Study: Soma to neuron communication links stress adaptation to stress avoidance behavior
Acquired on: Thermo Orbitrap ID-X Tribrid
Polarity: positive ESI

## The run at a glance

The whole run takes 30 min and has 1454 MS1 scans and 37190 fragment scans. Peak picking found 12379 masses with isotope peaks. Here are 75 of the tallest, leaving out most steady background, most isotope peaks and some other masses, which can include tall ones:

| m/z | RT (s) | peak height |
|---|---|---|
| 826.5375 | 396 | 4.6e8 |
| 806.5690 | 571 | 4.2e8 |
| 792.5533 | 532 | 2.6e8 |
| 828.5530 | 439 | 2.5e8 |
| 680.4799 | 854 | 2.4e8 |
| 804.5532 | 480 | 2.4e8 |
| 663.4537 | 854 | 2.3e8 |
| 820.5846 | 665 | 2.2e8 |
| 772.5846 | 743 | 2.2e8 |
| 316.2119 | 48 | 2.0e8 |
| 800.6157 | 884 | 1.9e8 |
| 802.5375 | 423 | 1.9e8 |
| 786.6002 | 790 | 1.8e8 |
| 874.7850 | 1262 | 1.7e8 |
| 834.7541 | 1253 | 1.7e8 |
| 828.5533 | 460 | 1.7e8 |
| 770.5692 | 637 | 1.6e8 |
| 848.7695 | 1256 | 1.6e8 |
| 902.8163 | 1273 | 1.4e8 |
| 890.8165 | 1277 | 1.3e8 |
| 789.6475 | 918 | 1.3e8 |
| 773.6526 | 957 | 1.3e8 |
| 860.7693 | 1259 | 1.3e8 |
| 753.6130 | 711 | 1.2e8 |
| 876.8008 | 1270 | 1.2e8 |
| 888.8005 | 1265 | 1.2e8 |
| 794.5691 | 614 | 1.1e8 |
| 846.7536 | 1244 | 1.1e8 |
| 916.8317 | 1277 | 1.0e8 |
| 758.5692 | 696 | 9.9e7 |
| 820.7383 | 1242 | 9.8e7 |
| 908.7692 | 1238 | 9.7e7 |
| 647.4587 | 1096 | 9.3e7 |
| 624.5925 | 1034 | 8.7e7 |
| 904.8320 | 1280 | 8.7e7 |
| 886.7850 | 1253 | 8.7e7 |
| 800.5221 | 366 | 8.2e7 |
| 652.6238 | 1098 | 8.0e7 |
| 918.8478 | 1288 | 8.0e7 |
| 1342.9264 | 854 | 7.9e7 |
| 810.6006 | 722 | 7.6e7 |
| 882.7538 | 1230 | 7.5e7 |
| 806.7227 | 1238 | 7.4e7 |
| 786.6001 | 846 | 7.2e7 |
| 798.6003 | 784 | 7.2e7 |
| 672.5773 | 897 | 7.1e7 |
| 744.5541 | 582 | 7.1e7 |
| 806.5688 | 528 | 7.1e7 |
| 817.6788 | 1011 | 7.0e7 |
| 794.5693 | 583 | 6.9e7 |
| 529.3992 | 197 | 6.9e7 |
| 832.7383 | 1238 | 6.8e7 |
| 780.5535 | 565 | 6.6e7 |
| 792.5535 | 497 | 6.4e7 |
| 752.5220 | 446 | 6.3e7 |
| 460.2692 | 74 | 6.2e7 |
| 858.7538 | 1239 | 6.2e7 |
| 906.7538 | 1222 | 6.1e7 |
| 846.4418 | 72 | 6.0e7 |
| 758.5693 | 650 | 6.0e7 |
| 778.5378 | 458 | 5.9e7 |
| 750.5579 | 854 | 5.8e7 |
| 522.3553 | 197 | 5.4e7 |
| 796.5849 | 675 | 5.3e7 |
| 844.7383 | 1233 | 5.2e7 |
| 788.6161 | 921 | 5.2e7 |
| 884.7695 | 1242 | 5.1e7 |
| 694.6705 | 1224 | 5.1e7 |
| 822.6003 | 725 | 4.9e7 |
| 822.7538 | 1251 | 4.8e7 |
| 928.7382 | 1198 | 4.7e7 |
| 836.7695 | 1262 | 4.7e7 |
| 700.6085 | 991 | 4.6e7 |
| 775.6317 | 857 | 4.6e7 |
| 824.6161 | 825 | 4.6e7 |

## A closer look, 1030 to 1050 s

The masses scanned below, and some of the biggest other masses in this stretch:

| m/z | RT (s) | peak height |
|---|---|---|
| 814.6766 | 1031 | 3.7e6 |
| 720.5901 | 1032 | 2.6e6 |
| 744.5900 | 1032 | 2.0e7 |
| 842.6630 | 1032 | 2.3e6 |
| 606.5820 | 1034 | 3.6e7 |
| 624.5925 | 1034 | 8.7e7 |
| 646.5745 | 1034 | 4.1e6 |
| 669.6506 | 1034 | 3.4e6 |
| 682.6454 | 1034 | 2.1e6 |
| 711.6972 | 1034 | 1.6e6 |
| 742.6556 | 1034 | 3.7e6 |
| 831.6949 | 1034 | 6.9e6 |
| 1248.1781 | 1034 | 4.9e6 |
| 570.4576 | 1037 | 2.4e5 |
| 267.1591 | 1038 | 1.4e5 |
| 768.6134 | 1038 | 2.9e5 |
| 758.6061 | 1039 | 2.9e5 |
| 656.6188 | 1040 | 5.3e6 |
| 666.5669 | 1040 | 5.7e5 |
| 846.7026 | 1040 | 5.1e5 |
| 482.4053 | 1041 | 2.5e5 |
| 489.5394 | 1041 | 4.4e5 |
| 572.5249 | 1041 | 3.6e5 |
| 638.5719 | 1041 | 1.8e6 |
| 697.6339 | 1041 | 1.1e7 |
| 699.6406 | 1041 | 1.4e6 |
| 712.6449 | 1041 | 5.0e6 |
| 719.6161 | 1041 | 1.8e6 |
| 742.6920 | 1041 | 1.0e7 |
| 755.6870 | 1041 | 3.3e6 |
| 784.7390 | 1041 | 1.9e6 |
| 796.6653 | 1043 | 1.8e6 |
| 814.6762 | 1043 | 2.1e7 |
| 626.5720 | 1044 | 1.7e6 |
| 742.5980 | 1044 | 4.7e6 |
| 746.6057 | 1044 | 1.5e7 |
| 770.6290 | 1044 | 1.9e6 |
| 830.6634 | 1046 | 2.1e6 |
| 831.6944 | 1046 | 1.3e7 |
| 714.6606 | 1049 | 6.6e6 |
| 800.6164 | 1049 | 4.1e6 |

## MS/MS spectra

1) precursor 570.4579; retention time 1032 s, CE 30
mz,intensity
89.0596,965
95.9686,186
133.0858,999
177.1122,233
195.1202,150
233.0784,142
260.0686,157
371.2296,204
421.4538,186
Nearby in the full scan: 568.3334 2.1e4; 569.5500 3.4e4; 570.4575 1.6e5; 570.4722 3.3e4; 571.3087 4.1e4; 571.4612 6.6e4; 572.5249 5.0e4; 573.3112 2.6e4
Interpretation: C29H64NO9+; most likely C29H60O9 as [M+NH4]+. No structure assigned.
Candidates for C29H60O9 [M+NH4]+, with the chance of each:
  26% CCCCCCCCCCCC(C)OCCOCCOCCOCCOCCOCCOCCOCCO
  14% CCCCCCCCCCCCCOCCOCCOCCOCCOCCOCCOCCOCCO
  4% CCCCCCCCCCC(CC)OCCOCCOCCOCCOCCOCCOCCOCCO (in silico)
  3% CCCCCCC(CCCCCC)OCCOCCOCCOCCOCCOCCOCCOCCO (in silico)
  53% none of these
Peak formulas, by exact mass:
  m/z 89.0596 C4H9O2+
  m/z 133.0858 C6H13O3+
  m/z 177.1122 C8H17O4+

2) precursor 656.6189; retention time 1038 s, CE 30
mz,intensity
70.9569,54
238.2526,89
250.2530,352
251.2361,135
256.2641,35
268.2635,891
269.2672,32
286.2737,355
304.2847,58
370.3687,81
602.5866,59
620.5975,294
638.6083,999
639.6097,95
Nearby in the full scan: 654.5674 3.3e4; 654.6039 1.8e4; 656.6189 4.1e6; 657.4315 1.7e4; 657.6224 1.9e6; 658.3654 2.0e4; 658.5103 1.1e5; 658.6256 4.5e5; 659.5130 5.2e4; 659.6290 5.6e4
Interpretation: [M+H]+ of Cer 40:0;O4, C40H81NO5.
Peak formulas, by exact mass:
  m/z 238.2526 C16H32N+
  m/z 250.2530 C17H32N+
  m/z 251.2361 C17H31O+
  m/z 268.2635 C17H34NO+
  m/z 286.2737 C17H36NO2+
  m/z 304.2847 C17H38NO3+
  m/z 602.5866 C40H76NO2+ (3 H2O lost)
  m/z 620.5975 C40H78NO3+ (2 H2O lost)
  m/z 638.6083 C40H80NO4+ (H2O lost)

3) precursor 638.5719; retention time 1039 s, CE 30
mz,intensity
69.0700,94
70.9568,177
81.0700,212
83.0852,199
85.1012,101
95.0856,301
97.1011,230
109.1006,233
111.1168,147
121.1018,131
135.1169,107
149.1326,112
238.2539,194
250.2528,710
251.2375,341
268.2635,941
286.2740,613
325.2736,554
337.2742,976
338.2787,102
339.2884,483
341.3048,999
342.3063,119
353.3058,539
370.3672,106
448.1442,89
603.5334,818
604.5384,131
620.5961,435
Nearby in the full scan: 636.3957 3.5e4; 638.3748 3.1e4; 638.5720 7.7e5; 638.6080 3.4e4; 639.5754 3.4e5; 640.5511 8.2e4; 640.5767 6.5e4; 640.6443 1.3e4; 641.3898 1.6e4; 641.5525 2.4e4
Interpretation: Composition C39H76NO5+; not identified further. Likely class: Glycerolipids.
Peak formulas, by exact mass:
  m/z 69.0700 C5H9+
  m/z 81.0700 C6H9+
  m/z 83.0852 C6H11+
  m/z 85.1012 C6H13+
  m/z 95.0856 C7H11+
  m/z 97.1011 C7H13+
  m/z 109.1006 C8H13+
  m/z 111.1168 C8H15+
  m/z 121.1018 C9H13+
  m/z 135.1169 C10H15+
  m/z 149.1326 C11H17+
  m/z 250.2528 C17H32N+
  m/z 251.2375 C17H31O+
  m/z 268.2635 C17H34NO+
  m/z 286.2740 C17H36NO2+
  m/z 325.2736 C20H37O3+
  m/z 339.2884 C21H39O3+
  m/z 341.3048 C21H41O3+
  m/z 370.3672 C23H48NO2+
  m/z 603.5334 C39H71O4+ (H2O + NH3 lost)

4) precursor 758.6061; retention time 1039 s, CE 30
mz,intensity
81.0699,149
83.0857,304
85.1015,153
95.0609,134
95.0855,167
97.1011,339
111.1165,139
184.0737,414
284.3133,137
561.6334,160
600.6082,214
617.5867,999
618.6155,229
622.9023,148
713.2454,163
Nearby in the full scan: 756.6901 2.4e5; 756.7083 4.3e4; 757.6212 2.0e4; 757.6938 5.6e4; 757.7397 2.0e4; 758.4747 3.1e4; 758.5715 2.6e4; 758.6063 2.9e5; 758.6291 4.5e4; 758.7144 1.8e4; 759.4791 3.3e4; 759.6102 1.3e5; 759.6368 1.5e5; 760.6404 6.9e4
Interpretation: Composition C43H85NO7P+; not identified further. Likely class: Glycerophospholipids.
Peak formulas, by exact mass:
  m/z 81.0699 C6H9+
  m/z 83.0857 C6H11+
  m/z 85.1015 C6H13+
  m/z 95.0855 C7H11+
  m/z 97.1011 C7H13+
  m/z 111.1165 C8H15+
  m/z 184.0737 C5H15NO4P+
  m/z 561.6334 C40H81+
  m/z 600.6082 C41H78NO+
  m/z 617.5867 C41H77O3+
  m/z 618.6155 C41H80NO2+

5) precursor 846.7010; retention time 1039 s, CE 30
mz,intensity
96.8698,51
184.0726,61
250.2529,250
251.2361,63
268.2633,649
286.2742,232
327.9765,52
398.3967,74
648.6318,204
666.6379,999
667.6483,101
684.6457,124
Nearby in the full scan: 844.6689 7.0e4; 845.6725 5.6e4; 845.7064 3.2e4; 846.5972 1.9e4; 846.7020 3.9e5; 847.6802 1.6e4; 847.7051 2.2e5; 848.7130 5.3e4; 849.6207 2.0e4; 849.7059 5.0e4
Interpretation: C48H96NO10+; most likely C48H95NO10 as [M+H]+. No structure assigned. Likely class: Sphingolipids.
Peak formulas, by exact mass:
  m/z 250.2529 C17H32N+
  m/z 251.2361 C17H31O+
  m/z 268.2633 C17H34NO+
  m/z 286.2742 C17H36NO2+
  m/z 666.6379 C42H84NO4+

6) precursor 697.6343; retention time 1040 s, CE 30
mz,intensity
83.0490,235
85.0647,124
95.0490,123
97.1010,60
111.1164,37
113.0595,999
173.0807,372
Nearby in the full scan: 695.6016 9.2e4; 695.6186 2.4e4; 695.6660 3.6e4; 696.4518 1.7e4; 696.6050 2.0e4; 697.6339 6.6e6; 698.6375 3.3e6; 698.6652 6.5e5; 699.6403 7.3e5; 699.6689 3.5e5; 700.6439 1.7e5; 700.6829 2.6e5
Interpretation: C43H85O6+ fits the precursor's mass; [M+H]+ of C43H84O6. Structure not assigned.
Peak formulas, by exact mass:
  m/z 83.0490 C5H7O+
  m/z 85.0647 C5H9O+
  m/z 95.0490 C6H7O+
  m/z 97.1010 C7H13+
  m/z 113.0595 C6H9O2+
  m/z 173.0807 C8H13O4+

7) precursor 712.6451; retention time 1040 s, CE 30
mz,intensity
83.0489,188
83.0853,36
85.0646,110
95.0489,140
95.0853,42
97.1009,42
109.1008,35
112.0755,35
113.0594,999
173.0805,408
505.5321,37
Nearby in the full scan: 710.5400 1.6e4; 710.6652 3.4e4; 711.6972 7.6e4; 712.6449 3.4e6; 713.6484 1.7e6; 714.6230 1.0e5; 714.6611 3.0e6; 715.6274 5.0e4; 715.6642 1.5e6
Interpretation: C43H86NO6+; most likely C43H82O6 as [M+NH4]+. No structure assigned.
Peak formulas, by exact mass:
  m/z 83.0489 C5H7O+
  m/z 85.0646 C5H9O+
  m/z 95.0489 C6H7O+
  m/z 95.0853 C7H11+
  m/z 97.1009 C7H13+
  m/z 113.0594 C6H9O2+
  m/z 173.0805 C8H13O4+

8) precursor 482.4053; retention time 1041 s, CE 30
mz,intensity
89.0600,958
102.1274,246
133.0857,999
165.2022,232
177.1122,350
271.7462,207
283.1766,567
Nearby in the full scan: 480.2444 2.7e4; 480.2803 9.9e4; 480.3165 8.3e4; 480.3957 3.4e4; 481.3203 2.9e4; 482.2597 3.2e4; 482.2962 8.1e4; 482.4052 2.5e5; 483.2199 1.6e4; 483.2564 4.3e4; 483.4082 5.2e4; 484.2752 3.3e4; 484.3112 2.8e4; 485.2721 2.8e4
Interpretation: Composition C25H56NO7+; not identified further.

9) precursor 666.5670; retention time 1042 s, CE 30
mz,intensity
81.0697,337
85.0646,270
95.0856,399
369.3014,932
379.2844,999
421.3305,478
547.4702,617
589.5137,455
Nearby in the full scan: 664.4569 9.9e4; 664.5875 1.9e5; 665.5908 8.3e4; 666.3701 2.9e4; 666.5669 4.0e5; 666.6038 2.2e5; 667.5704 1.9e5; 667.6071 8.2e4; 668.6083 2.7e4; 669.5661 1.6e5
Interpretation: Best ion formula, uncertain: C40H76NO6+.
Peak formulas, by exact mass:
  m/z 81.0697 C6H9+
  m/z 85.0646 C5H9O+
  m/z 95.0856 C7H11+
  m/z 379.2844 C23H39O4+
  m/z 421.3305 C26H45O4+
  m/z 547.4702 C35H63O4+

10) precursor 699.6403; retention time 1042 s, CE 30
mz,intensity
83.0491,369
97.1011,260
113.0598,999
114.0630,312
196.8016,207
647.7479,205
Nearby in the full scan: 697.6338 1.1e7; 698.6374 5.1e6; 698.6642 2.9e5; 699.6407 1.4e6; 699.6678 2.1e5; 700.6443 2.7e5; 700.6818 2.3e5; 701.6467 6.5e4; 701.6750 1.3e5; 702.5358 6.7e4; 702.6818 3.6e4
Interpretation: Fragments with one fitting formula: 113.0598 C6H9O2+, 97.1011 C7H13+, 83.0491 C5H7O+.

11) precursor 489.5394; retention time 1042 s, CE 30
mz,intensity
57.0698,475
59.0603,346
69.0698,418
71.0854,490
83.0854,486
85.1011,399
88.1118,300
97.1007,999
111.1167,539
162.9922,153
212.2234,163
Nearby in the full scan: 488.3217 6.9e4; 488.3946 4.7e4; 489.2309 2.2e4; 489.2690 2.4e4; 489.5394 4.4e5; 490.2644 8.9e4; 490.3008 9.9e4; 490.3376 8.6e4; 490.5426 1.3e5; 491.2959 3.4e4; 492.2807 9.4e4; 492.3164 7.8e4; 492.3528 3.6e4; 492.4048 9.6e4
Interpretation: Precursor ion composition C35H69+; no structure assigned.
Peak formulas, by exact mass:
  m/z 57.0698 C4H9+
  m/z 69.0698 C5H9+
  m/z 71.0854 C5H11+
  m/z 83.0854 C6H11+
  m/z 85.1011 C6H13+
  m/z 97.1007 C7H13+
  m/z 111.1167 C8H15+

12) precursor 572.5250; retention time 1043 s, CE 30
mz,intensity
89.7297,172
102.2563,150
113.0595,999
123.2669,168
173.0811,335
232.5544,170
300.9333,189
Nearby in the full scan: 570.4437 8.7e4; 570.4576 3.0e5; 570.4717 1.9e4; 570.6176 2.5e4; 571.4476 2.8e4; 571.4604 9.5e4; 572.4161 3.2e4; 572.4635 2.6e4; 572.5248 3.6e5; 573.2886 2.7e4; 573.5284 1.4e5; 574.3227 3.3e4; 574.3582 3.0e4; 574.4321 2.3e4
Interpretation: Best ion formula, uncertain: C34H70NO5+.
Peak formulas, by exact mass:
  m/z 113.0595 C6H9O2+
  m/z 173.0811 C8H13O4+

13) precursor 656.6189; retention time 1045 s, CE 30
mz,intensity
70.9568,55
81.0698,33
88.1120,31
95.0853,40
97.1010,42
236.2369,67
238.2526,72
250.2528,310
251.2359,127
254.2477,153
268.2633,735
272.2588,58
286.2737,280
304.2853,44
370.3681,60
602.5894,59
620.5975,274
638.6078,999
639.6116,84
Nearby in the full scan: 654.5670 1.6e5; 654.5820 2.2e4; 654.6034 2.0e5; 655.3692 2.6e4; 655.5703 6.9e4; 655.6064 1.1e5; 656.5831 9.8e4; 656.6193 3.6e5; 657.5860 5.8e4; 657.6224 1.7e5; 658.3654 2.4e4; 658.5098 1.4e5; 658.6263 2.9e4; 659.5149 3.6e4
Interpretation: [M+H]+ of Cer 40:0;O4, C40H81NO5.
Peak formulas, by exact mass:
  m/z 97.1010 C7H13+
  m/z 236.2369 C16H30N+
  m/z 238.2526 C16H32N+
  m/z 250.2528 C17H32N+
  m/z 251.2359 C17H31O+
  m/z 254.2477 C16H32NO+
  m/z 268.2633 C17H34NO+
  m/z 272.2588 C16H34NO2+
  m/z 286.2737 C17H36NO2+
  m/z 370.3681 C23H48NO2+
  m/z 620.5975 C40H78NO3+ (2 H2O lost)
  m/z 638.6078 C40H80NO4+ (H2O lost)

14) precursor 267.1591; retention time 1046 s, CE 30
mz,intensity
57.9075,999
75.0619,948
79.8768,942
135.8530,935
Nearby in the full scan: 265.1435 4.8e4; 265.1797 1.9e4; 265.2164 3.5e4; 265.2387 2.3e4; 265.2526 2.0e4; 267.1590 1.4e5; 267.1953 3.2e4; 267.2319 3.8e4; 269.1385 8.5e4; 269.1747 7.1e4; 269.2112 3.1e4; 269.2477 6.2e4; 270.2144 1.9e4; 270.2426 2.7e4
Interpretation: Best ion formula, uncertain: C15H23O4+. This scan alone may not settle the call. Much of the strong signal is not assigned to this ion.

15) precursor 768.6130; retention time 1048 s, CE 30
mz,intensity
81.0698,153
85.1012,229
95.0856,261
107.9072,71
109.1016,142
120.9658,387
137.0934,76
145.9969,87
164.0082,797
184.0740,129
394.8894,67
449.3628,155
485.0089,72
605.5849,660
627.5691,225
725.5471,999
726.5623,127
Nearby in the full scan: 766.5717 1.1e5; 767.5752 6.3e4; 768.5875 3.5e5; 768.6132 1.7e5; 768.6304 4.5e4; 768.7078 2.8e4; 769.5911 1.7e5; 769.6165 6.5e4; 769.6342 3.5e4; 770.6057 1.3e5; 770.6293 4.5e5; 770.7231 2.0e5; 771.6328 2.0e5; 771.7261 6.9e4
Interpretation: Fragments with one fitting formula: 95.0856 C7H11+, 85.1012 C6H13+, 81.0698 C6H9+. The spectrum may be mixed.

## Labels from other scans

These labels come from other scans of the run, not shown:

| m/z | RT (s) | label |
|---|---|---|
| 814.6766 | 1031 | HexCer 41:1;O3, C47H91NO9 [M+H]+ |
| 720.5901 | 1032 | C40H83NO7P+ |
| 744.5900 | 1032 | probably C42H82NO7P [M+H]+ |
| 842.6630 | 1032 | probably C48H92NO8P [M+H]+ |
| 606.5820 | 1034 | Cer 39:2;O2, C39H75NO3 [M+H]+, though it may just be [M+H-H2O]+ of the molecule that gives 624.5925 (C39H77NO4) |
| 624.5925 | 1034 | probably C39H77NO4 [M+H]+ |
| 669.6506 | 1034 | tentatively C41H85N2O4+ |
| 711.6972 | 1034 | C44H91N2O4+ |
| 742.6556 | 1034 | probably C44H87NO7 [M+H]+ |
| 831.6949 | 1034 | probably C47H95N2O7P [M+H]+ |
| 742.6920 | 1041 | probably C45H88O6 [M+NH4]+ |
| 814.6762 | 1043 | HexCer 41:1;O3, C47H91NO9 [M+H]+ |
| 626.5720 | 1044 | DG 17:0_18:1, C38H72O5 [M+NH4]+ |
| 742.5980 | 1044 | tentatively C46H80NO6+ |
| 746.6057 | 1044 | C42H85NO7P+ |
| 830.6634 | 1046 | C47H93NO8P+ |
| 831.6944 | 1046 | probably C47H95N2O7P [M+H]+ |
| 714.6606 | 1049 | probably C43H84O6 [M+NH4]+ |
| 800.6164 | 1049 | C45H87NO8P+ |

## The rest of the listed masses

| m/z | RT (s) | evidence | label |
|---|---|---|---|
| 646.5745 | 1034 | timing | probably [M+Na]+ of the molecule that gives 624.5925 (C39H77NO4) |
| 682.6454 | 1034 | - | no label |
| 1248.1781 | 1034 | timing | probably [2M+H]+ of the molecule that gives 624.5925 (C39H77NO4) |
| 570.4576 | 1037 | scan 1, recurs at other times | probably C29H60O9 [M+NH4]+ (perhaps background, or a peak's tail) |
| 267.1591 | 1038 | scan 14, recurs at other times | tentatively C15H23O4+ (the spectrum may be mixed) (perhaps background, or a peak's tail) |
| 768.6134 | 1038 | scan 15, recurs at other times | no label (perhaps background, or a peak's tail) |
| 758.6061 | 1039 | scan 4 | C43H85NO7P+ |
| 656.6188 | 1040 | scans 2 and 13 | Cer 40:0;O4, C40H81NO5 [M+H]+ |
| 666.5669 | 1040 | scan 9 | tentatively C40H76NO6+ |
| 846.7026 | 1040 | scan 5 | probably C48H95NO10 [M+H]+ |
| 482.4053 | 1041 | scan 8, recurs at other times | C25H56NO7+ (perhaps background, or a peak's tail) |
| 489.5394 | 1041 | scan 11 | C35H69+ |
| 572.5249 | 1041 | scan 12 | tentatively C34H70NO5+ |
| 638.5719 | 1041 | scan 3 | C39H76NO5+ |
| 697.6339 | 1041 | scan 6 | probably C43H84O6 [M+H]+ |
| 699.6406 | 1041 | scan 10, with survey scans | probably an isotope peak of 697.6339 |
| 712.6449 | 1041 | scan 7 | probably C43H82O6 [M+NH4]+ |
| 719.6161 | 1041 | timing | probably [M+Na]+ of the molecule that gives 697.6339 (C43H84O6) |
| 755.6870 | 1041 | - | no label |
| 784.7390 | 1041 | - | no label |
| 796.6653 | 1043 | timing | probably [M+H-H2O]+ of the molecule that gives 814.6762 (HexCer 41:1;O3) |
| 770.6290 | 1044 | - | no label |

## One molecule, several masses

- At 1034 s, 3 masses probably come from one molecule, C39H77NO4: 624.5925 [M+H]+, 646.5745 [M+Na]+ and 1248.1781 [2M+H]+.
- At 1041 s, 2 masses probably come from one molecule, C43H84O6: 697.6339 [M+H]+ and 719.6161 [M+Na]+.
- At 1043 s, 2 masses probably come from one molecule, HexCer 41:1;O3 (C47H91NO9): 814.6762 [M+H]+ and 796.6653 [M+H-H2O]+.